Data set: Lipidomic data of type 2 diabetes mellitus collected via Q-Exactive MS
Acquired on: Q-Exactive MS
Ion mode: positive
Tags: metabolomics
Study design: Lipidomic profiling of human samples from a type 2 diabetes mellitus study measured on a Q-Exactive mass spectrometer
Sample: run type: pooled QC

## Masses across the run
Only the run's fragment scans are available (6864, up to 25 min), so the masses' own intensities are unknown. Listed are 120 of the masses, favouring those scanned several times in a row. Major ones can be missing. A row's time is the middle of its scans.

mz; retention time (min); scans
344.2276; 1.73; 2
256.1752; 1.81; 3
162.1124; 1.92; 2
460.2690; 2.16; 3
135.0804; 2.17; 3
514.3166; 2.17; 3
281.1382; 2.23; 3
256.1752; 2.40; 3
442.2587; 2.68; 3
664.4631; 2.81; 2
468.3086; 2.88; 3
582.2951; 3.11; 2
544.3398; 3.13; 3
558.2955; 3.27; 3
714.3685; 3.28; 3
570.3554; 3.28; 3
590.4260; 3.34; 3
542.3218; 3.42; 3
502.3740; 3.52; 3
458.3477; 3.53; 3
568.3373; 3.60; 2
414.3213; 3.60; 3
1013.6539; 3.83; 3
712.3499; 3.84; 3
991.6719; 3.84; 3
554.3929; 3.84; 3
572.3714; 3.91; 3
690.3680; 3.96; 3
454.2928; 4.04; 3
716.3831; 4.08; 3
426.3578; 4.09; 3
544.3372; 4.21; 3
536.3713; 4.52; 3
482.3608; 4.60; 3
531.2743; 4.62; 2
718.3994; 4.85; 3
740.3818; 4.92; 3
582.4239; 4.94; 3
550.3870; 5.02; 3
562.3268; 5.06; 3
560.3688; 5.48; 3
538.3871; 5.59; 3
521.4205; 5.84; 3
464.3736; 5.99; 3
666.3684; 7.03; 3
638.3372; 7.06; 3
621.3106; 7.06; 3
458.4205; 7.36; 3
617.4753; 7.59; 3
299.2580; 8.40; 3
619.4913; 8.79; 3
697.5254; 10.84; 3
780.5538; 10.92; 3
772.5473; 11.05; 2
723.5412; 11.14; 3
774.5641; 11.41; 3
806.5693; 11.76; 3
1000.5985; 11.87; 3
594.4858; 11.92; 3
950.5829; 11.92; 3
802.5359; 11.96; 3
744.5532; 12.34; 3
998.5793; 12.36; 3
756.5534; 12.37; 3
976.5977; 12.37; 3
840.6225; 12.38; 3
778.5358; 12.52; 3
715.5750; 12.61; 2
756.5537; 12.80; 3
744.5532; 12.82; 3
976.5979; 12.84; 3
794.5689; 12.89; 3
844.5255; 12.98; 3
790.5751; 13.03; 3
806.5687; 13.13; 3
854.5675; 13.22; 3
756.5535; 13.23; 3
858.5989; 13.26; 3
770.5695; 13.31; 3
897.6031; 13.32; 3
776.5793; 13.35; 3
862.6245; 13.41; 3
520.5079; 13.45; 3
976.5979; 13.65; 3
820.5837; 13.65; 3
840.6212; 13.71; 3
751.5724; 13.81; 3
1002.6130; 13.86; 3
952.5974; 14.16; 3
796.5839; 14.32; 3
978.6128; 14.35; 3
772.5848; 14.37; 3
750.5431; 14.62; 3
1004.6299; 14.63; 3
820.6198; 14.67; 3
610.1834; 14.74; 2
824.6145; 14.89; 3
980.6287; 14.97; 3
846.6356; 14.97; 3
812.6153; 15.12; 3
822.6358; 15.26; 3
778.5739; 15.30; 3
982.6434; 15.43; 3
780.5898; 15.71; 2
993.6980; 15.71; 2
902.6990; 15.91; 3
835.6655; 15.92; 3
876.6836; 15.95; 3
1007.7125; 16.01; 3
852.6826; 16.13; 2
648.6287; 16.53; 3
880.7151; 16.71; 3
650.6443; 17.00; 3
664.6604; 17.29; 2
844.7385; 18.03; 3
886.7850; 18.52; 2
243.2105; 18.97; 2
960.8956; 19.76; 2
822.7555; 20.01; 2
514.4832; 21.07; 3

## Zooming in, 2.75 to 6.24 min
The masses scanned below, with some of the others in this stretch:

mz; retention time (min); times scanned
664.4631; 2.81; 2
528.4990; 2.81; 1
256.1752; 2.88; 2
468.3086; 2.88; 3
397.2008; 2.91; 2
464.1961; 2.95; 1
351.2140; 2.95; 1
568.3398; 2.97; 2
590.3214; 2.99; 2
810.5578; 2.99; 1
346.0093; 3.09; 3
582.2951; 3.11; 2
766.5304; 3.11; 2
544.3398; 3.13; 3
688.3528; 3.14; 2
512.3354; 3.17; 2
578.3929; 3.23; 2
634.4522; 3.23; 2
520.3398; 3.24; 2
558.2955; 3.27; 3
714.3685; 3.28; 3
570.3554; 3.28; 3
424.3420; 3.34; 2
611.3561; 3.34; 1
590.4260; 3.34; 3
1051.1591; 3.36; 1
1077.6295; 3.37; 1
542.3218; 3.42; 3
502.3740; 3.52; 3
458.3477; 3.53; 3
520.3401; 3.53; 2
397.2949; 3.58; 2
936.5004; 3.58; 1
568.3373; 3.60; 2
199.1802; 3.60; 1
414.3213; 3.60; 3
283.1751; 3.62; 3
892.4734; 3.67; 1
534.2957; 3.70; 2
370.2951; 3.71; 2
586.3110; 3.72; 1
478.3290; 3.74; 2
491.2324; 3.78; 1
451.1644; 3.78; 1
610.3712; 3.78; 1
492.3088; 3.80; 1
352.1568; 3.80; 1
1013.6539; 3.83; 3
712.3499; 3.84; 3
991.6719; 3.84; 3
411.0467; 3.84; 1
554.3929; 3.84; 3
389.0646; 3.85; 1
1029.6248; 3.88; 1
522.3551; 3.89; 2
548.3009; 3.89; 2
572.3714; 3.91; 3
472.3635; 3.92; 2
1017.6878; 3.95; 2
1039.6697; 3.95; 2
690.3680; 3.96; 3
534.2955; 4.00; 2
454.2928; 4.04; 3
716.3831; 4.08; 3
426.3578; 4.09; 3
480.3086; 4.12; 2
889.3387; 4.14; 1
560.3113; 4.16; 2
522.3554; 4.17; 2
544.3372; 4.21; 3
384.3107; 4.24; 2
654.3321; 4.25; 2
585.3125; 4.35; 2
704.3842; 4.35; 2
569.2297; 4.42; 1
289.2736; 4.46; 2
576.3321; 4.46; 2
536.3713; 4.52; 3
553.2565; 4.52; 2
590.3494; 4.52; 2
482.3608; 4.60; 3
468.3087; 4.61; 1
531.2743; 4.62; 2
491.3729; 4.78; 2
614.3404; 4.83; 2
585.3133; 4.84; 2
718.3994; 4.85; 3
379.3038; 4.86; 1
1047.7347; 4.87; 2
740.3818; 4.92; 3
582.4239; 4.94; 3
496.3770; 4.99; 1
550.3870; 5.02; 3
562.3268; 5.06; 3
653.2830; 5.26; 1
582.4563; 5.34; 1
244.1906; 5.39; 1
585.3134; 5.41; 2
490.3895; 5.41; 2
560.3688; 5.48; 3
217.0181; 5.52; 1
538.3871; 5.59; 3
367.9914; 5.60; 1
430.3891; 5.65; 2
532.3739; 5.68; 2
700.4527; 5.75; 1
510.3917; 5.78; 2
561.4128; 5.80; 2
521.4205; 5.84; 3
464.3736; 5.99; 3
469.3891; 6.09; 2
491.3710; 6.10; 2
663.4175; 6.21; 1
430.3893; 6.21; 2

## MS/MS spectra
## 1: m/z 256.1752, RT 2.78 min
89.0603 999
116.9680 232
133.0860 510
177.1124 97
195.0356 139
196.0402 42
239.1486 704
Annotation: Likely pentaethylene glycol, OCCOCCOCCOCCOCCO (C10H22O6, [M+NH4]+). Confidence 0.89.
Peak formulas, by exact mass: 89.0603: C4H9O2+; 133.0860: C6H13O3+; 177.1124: C8H17O4+
Ranked candidates for C10H22O6 [M+NH4]+: 0.89 pentaethylene glycol, OCCOCCOCCOCCOCCO; 0.11 none of these

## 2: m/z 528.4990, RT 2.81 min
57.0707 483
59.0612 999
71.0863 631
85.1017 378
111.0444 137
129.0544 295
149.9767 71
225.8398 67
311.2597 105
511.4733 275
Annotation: C32H66NO4+; most likely C32H62O4 as [M+NH4]+. No structure assigned. Confidence 0.89. Class: Fatty Acyls.
Peak formulas, by exact mass: 57.0707: C4H9+; 71.0863: C5H11+; 85.1017: C6H13+; 111.0444: C6H7O2+; 129.0544: C6H9O3+; 511.4733: C32H63O4+ (NH3 lost)
Ranked candidates for C32H62O4 [M+NH4]+: 0.16 bis(11-methyldodecyl) hexanedioate, CC(C)CCCCCCCCCCOC(=O)CCCCC(=O)OCCCCCCCCCCC(C)C; 0.12 ditridecyl hexanedioate, CCCCCCCCCCCCCOC(=O)CCCCC(=O)OCCCCCCCCCCCCC; 0.72 none of these

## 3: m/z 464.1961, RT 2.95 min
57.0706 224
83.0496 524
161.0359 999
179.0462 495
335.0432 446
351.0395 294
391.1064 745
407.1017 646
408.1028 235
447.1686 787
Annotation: Fragments with one fitting formula: 83.0496 C5H7O+.

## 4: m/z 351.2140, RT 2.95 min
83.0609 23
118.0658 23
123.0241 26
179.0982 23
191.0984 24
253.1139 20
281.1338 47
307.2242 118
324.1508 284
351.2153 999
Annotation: Ion formula C18H32NaO5+; adduct and structure open. Another ion of the same compound would help confirm this.

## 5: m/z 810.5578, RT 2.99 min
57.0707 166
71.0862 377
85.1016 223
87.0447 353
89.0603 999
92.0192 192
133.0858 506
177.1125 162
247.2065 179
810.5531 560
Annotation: Fragments with one fitting formula: 89.0603 C4H9O2+, 87.0447 C4H7O2+, 85.1016 C6H13+, 71.0862 C5H11+. Possible markers: 89.0603 (polyethylene glycol unit).

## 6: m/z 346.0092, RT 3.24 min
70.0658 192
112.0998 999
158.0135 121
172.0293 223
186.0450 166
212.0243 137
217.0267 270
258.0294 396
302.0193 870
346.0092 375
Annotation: Losses from the precursor: CO2 to 302.0193. Fragments with one fitting formula: 70.0658 C4H8N+. Possible markers: 70.0658 (proline immonium).

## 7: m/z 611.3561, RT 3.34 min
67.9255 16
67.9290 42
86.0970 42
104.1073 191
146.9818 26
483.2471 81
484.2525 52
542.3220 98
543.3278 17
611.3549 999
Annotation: Fragments with one fitting formula: 104.1073 C5H14NO+, 86.0970 C5H12N+. Possible markers: 104.1073 (choline), 86.0970 (leucine or isoleucine immonium).

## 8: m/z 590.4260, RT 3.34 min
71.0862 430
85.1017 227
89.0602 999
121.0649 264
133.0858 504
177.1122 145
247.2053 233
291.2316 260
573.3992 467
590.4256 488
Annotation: Tentatively CCCCCCCCCc1ccc(OCCOCCOCCOCCOCCOCCOCCOCCO)cc1 or a related isomer (C31H56O9, [M+NH4]+). Confidence 0.53.
Peak formulas, by exact mass: 71.0862: C5H11+; 85.1017: C6H13+; 121.0649: C8H9O+; 590.4256: C31H60NO9+ (precursor)
Ranked candidates for C31H56O9 [M+NH4]+: 0.42 CCCCCCCCCc1ccc(OCCOCCOCCOCCOCCOCCOCCOCCO)cc1; 0.07 CCCCCCC(C)(C)c1ccc(OCCOCCOCCOCCOCCOCCOCCOCCO)cc1; 0.03 CCC(C)CCC(CC)c1ccc(OCCOCCOCCOCCOCCOCCOCCOCCO)cc1; 0.48 none of these

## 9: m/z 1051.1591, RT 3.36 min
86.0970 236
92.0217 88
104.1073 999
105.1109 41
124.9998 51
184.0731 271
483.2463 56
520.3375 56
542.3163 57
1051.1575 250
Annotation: Fragments with one fitting formula: 104.1073 C5H14NO+, 86.0970 C5H12N+. Possible markers: 104.1073 (choline).

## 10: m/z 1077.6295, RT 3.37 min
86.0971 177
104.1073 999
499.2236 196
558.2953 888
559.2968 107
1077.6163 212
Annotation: Fragments with one fitting formula: 104.1073 C5H14NO+, 86.0971 C5H12N+. Possible markers: 104.1073 (choline), 86.0971 (leucine or isoleucine immonium).

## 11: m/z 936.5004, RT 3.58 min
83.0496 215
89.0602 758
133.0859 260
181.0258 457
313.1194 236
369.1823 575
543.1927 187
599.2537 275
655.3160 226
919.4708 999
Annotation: Fragments with one fitting formula: 133.0859 C6H13O3+, 89.0602 C4H9O2+, 83.0496 C5H7O+. Possible markers: 133.0859 (polyethylene glycol unit), 89.0602 (polyethylene glycol unit).

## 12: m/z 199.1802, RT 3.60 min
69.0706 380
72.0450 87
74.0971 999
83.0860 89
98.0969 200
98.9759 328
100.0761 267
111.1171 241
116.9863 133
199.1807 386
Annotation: C11H23N2O+; most likely C11H22N2O as [M+H]+. No structure assigned. Confidence 0.80.
Peak formulas, by exact mass: 69.0706: C5H9+; 72.0450: C3H6NO+; 74.0971: C4H12N+; 83.0860: C6H11+; 98.0969: C6H12N+; 100.0761: C5H10NO+ (C6H13N lost); 111.1171: C8H15+ (C3H8N2O lost); 199.1807: C11H23N2O+ (precursor)
Ranked candidates for C11H22N2O [M+H]+: 0.18 3-cyclohexyl-1,1-diethylurea, CCN(CC)C(=O)NC1CCCCC1; 0.82 none of these

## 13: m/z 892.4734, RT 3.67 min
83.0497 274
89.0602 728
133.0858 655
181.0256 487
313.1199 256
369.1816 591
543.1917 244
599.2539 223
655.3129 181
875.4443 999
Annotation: Fragments with one fitting formula: 89.0602 C4H9O2+, 83.0497 C5H7O+. Possible markers: 89.0602 (polyethylene glycol unit).

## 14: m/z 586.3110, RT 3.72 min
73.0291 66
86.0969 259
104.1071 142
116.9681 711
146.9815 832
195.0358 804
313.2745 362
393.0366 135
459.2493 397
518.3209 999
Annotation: Fragments with one fitting formula: 104.1071 C5H14NO+, 86.0969 C5H12N+, 73.0291 C3H5O2+. Possible markers: 86.0969 (leucine or isoleucine immonium).

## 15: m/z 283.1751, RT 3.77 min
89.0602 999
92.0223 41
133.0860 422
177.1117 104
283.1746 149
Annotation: Likely Hexaethylene glycol, OCCOCCOCCOCCOCCOCCO (C12H26O7, [M+H]+). Confidence 0.82.
Peak formulas, by exact mass: 89.0602: C4H9O2+; 133.0860: C6H13O3+; 283.1746: C12H27O7+ (precursor)
Ranked candidates for C12H26O7 [M+H]+: 0.82 Hexaethylene glycol, OCCOCCOCCOCCOCCOCCO; 0.18 none of these

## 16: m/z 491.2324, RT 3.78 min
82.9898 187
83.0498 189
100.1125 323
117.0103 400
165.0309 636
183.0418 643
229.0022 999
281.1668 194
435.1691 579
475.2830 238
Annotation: C23H41O7P2+; most likely C23H40O7P2 as [M+H]+. No structure assigned.

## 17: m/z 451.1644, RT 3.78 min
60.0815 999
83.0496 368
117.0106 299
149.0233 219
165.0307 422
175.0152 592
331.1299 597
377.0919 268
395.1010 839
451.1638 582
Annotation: Fragments with one fitting formula: 83.0496 C5H7O+.

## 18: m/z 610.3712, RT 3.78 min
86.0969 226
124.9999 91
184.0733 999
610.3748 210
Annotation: Tentatively the lipid PC 21:1;O2 (C29H56NO10P, [M+H]+). Confidence 0.97.
Peak formulas, by exact mass: 86.0969: C5H12N+; 124.9999: C2H6O4P+; 184.0733: C5H15NO4P+; 610.3748: C29H57NO10P+ (precursor)

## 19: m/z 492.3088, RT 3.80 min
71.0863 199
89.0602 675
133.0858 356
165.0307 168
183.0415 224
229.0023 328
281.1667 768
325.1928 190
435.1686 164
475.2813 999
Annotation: Fragments with one fitting formula: 89.0602 C4H9O2+. Possible markers: 89.0602 (polyethylene glycol unit).

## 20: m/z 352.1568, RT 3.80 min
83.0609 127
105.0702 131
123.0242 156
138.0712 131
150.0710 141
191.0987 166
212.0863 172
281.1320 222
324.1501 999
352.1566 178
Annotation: Fragments with one fitting formula: 105.0702 C8H9+, 83.0609 C4H7N2+.

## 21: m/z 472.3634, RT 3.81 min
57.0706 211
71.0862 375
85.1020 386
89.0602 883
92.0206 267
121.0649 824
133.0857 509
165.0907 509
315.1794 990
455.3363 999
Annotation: C26H50NO6+; most likely C26H46O6 as [M+NH4]+. No structure assigned. Confidence 0.97.
Peak formulas, by exact mass: 57.0706: C4H9+; 71.0862: C5H11+; 85.1020: C6H13+; 121.0649: C8H9O+; 165.0907: C10H13O2+
Ranked candidates for C26H46O6 [M+NH4]+: 0.07 CCCCCCCC(C)(C)c1ccc(OCCOCCOCCOCCOCCO)cc1 (in silico); 0.06 CCCCCCCCCCc1ccc(OCCOCCOCCOCCOCCO)cc1 (in silico); 0.87 none of these

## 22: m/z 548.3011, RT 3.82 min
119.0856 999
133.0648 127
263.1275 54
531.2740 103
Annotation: Best ion formula, uncertain: C33H42NO6+. Confidence 0.57.
Peak formulas, by exact mass: 119.0856: C9H11+; 133.0648: C9H9O+

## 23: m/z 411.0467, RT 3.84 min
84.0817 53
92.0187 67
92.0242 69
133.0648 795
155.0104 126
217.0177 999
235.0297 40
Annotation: Fragments with one fitting formula: 133.0648 C9H9O+, 92.0242 C4H2N3+.

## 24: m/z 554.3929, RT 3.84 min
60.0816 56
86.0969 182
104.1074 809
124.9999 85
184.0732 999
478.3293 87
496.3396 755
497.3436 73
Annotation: C26H57N3O7P+; most likely C26H53N2O7P as [M+NH4]+. No structure assigned. Confidence 0.72.
Peak formulas, by exact mass: 60.0816: C3H10N+; 86.0969: C5H12N+; 104.1074: C5H14NO+; 124.9999: C2H6O4P+; 478.3293: C24H49NO6P+ (C2H8N2O lost)

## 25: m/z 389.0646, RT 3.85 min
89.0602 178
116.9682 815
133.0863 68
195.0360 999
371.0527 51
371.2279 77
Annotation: The ion at 195.0360 would be the monomer if this is a proton-bound dimer. Fragments with one fitting formula: 133.0863 C6H13O3+, 89.0602 C4H9O2+. Possible markers: 89.0602 (polyethylene glycol unit).

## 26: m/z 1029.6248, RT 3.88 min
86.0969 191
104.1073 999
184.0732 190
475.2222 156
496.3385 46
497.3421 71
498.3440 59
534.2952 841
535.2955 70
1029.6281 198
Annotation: Fragments with one fitting formula: 104.1073 C5H14NO+, 86.0969 C5H12N+. Possible markers: 104.1073 (choline).

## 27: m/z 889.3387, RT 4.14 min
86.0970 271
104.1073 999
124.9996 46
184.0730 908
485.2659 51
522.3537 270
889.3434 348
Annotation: Fragments with one fitting formula: 104.1073 C5H14NO+, 86.0970 C5H12N+. Possible markers: 104.1073 (choline).

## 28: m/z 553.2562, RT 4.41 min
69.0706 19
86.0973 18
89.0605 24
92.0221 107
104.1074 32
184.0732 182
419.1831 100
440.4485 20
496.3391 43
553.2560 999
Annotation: Fragments with one fitting formula: 104.1074 C5H14NO+, 69.0706 C5H9+. Possible markers: 104.1074 (choline).

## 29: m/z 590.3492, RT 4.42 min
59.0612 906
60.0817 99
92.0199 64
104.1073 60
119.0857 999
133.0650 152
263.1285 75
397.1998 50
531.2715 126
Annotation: Fragments with one fitting formula: 119.0857 C9H11+, 104.1073 C5H14NO+.

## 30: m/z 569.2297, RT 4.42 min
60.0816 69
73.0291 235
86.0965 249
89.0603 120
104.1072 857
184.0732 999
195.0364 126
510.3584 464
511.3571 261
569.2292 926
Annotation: Fragments with one fitting formula: 104.1072 C5H14NO+, 89.0603 C4H9O2+, 86.0965 C5H12N+, 73.0291 C3H5O2+. Possible markers: 104.1072 (choline).

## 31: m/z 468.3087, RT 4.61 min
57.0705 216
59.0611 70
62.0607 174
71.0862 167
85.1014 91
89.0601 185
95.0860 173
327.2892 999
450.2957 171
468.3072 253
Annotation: Ion formula C22H47NO7P+; adduct and structure open.

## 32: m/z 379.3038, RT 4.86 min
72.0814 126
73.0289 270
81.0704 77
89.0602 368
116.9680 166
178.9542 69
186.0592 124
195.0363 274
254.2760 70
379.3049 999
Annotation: Best ion formula, uncertain: C23H40NO3+. The selected precursor is its M+1 isotope peak. Confidence 0.81.

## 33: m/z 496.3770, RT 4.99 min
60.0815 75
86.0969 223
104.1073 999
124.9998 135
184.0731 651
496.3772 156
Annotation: Tentatively the lipid LPC O-17:0 (C25H54NO6P, [M+H]+). Confidence 0.58.
Peak formulas, by exact mass: 60.0815: C3H10N+; 86.0969: C5H12N+; 104.1073: C5H14NO+; 124.9998: C2H6O4P+; 184.0731: C5H15NO4P+; 496.3772: C25H55NO6P+ (precursor)

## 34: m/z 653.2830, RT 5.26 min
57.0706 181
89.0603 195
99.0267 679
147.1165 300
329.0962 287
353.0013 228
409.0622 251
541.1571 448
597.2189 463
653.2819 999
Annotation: Fragments with one fitting formula: 89.0603 C4H9O2+. Possible markers: 89.0603 (polyethylene glycol unit).

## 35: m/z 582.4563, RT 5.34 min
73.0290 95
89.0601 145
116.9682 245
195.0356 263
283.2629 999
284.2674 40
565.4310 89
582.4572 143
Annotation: Ion formula C30H64NO9+; adduct and structure open.

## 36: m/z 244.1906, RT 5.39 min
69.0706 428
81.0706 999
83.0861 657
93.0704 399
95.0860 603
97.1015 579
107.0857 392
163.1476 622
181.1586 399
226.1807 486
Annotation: C13H26NO3+; most likely C13H25NO3 as [M+H]+. No structure assigned. Confidence 0.81.
Peak formulas, by exact mass: 69.0706: C5H9+; 81.0706: C6H9+; 83.0861: C6H11+; 93.0704: C7H9+; 95.0860: C7H11+; 97.1015: C7H13+; 107.0857: C8H11+; 181.1586: C12H21O+ (CH5NO2 lost); 226.1807: C13H24NO2+ (H2O lost)
Ranked candidates for C13H25NO3 [M+H]+: 0.18 13-amino-13-oxotridecanoic acid, NC(=O)CCCCCCCCCCCC(=O)O (in silico); 0.82 none of these

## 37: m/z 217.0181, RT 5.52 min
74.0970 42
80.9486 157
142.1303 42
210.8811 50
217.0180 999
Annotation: Likely inorganic or metal-containing ion. Confidence 0.65.

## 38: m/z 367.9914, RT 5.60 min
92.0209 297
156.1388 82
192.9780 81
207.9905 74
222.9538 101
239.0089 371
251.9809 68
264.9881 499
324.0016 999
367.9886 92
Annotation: Likely iron adduct ion: FeC9H14NO11+. Confidence 0.81.

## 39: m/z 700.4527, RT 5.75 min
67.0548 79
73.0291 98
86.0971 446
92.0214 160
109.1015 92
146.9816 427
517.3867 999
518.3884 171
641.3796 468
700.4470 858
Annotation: Fragments with one fitting formula: 109.1015 C8H13+, 86.0971 C5H12N+, 73.0291 C3H5O2+, 67.0548 C5H7+.

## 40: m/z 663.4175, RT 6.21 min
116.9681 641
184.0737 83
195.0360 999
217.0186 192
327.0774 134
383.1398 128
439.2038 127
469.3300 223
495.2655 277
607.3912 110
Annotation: Best ion formula, uncertain: C32H55N8O7+. The call may need more than this one scan.

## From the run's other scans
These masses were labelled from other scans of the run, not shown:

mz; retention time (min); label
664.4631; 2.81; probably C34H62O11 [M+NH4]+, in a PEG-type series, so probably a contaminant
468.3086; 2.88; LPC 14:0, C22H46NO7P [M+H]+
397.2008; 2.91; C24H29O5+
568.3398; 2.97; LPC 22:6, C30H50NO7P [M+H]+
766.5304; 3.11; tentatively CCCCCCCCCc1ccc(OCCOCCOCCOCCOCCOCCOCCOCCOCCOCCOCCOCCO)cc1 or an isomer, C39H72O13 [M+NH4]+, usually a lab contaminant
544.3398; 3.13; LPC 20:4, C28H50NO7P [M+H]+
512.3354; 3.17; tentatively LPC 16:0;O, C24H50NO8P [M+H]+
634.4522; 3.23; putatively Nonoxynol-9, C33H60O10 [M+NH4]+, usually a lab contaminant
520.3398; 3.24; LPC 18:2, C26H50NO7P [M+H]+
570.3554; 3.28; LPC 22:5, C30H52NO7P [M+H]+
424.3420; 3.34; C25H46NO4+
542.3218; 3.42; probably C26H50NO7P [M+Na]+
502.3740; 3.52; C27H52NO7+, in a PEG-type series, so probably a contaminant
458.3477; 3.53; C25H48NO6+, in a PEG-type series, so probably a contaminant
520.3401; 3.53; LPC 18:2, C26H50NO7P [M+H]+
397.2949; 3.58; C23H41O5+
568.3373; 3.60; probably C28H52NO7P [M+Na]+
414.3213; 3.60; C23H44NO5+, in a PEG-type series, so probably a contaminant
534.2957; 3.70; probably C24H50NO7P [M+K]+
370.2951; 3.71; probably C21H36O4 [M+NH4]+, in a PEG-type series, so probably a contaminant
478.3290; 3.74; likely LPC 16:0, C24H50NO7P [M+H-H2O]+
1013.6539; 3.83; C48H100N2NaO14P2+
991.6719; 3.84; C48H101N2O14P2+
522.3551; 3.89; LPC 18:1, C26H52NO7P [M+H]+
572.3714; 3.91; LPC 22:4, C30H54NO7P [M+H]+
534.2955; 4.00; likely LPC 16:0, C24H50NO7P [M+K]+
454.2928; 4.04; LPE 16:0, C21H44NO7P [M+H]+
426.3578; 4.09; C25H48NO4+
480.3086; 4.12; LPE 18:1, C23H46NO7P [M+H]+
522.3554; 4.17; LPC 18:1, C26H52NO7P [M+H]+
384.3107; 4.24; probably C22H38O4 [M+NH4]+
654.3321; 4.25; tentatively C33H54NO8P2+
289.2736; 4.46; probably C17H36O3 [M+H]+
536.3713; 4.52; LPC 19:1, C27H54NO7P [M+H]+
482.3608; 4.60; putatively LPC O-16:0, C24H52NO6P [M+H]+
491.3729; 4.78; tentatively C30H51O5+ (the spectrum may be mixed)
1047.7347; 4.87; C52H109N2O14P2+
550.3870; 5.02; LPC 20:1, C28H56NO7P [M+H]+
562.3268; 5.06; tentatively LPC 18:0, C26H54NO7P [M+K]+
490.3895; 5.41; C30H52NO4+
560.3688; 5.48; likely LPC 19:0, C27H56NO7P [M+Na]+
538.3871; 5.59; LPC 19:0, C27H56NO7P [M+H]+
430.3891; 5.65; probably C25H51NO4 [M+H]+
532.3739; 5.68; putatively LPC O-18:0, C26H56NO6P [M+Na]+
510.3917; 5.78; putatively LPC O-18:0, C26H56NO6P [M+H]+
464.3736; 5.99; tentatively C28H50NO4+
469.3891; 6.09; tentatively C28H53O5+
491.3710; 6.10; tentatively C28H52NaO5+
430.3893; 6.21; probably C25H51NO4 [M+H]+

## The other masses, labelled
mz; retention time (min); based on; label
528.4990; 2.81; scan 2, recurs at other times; probably C32H62O4 [M+NH4]+ (perhaps background, or a peak's tail)
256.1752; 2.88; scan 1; likely pentaethylene glycol, C10H22O6 [M+NH4]+, usually a lab contaminant
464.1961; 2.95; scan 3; no label
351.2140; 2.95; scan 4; probably C18H32NaO5+
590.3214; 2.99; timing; probably [M+Na]+ of the molecule that gives 568.3398 (LPC 22:6)
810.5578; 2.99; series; probably an ethoxylated polymer, one of a series with steps of C2H4O
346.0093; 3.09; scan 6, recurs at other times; no label (perhaps background, or a peak's tail)
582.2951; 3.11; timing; probably [M+K]+ of the molecule that gives 544.3398 (LPC 20:4)
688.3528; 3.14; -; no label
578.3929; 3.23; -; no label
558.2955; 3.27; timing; probably [M+K]+ of the molecule that gives 520.3398 (LPC 18:2)
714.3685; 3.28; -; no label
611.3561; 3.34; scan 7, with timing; probably [M+K]+ of the molecule that gives 590.4260 (tentatively CCCCCCCCCc1ccc(OCCOCCOCCOCCOCCOCCOCCOCCO)cc1 or an isomer), usually a lab contaminant
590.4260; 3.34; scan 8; tentatively CCCCCCCCCc1ccc(OCCOCCOCCOCCOCCOCCOCCOCCO)cc1 or an isomer, C31H56O9 [M+NH4]+, usually a lab contaminant
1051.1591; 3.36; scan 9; no label
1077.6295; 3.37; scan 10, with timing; probably [2M+K]+ of the molecule that gives 542.3218 (C26H50NO7P)
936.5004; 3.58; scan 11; no label
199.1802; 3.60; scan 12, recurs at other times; probably C11H22N2O [M+H]+ (perhaps background, or a peak's tail)
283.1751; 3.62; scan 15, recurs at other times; likely Hexaethylene glycol, C12H26O7 [M+H]+, usually a lab contaminant (perhaps background, or a peak's tail)
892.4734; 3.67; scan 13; no label
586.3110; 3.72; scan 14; no label
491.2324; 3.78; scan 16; probably C23H40O7P2 [M+H]+
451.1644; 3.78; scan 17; no label
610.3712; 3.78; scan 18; tentatively PC 21:1;O2, C29H56NO10P [M+H]+
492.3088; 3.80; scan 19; no label
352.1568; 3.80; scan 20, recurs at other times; no label (perhaps background, or a peak's tail)
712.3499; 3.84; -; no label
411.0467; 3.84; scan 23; no label
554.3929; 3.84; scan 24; probably C26H53N2O7P [M+NH4]+
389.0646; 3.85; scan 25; no label
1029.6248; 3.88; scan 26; no label
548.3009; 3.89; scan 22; tentatively C33H42NO6+
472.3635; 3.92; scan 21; probably C26H46O6 [M+NH4]+
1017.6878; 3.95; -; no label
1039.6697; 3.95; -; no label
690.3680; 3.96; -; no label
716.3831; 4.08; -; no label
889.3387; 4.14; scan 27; no label
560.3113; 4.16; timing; probably [M+K]+ of the molecule that gives 522.3554 (LPC 18:1)
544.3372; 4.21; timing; probably [M+Na]+ of the molecule that gives 522.3554 (LPC 18:1)
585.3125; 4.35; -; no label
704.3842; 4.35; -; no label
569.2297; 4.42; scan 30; no label
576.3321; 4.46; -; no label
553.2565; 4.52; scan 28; no label
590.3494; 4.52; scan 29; no label
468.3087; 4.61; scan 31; probably C22H47NO7P+
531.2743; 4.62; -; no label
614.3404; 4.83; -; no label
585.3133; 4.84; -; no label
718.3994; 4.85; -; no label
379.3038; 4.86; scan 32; perhaps an isotope peak of C23H40NO3+
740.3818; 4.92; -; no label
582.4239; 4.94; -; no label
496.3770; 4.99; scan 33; tentatively LPC O-17:0, C25H54NO6P [M+H]+
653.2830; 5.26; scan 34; no label
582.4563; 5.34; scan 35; probably C30H64NO9+
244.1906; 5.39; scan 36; probably C13H25NO3 [M+H]+
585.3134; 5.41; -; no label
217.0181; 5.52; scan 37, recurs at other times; probably an inorganic or metal-containing ion (perhaps background, or a peak's tail)
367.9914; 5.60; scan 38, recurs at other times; probably an iron adduct ion (perhaps background, or a peak's tail)
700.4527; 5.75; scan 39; no label
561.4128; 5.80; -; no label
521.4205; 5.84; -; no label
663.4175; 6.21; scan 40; tentatively C32H55N8O7+

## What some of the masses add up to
- At 2.97 min, 2 masses probably come from one molecule, LPC 22:6 (C30H50NO7P): 568.3398 [M+H]+ and 590.3214 [M+Na]+.
- At 3.13 min, 2 masses probably come from one molecule, LPC 20:4 (C28H50NO7P): 544.3398 [M+H]+ and 582.2951 [M+K]+.
- At 3.24 min, 2 masses probably come from one molecule, LPC 18:2 (C26H50NO7P): 520.3398 [M+H]+ and 558.2955 [M+K]+.
- At 3.34 min, 2 masses probably come from one molecule, tentatively CCCCCCCCCc1ccc(OCCOCCOCCOCCOCCOCCOCCOCCO)cc1 or an isomer (C31H56O9), usually a lab contaminant: 590.4260 [M+NH4]+ and 611.3561 [M+K]+.
- At 3.42 min, 2 masses probably come from one molecule, C26H50NO7P: 542.3218 [M+Na]+ and 1077.6295 [2M+K]+.
- At 4.17 min, 3 masses probably come from one molecule, LPC 18:1 (C26H52NO7P): 522.3554 [M+H]+, 544.3372 [M+Na]+ and 560.3113 [M+K]+.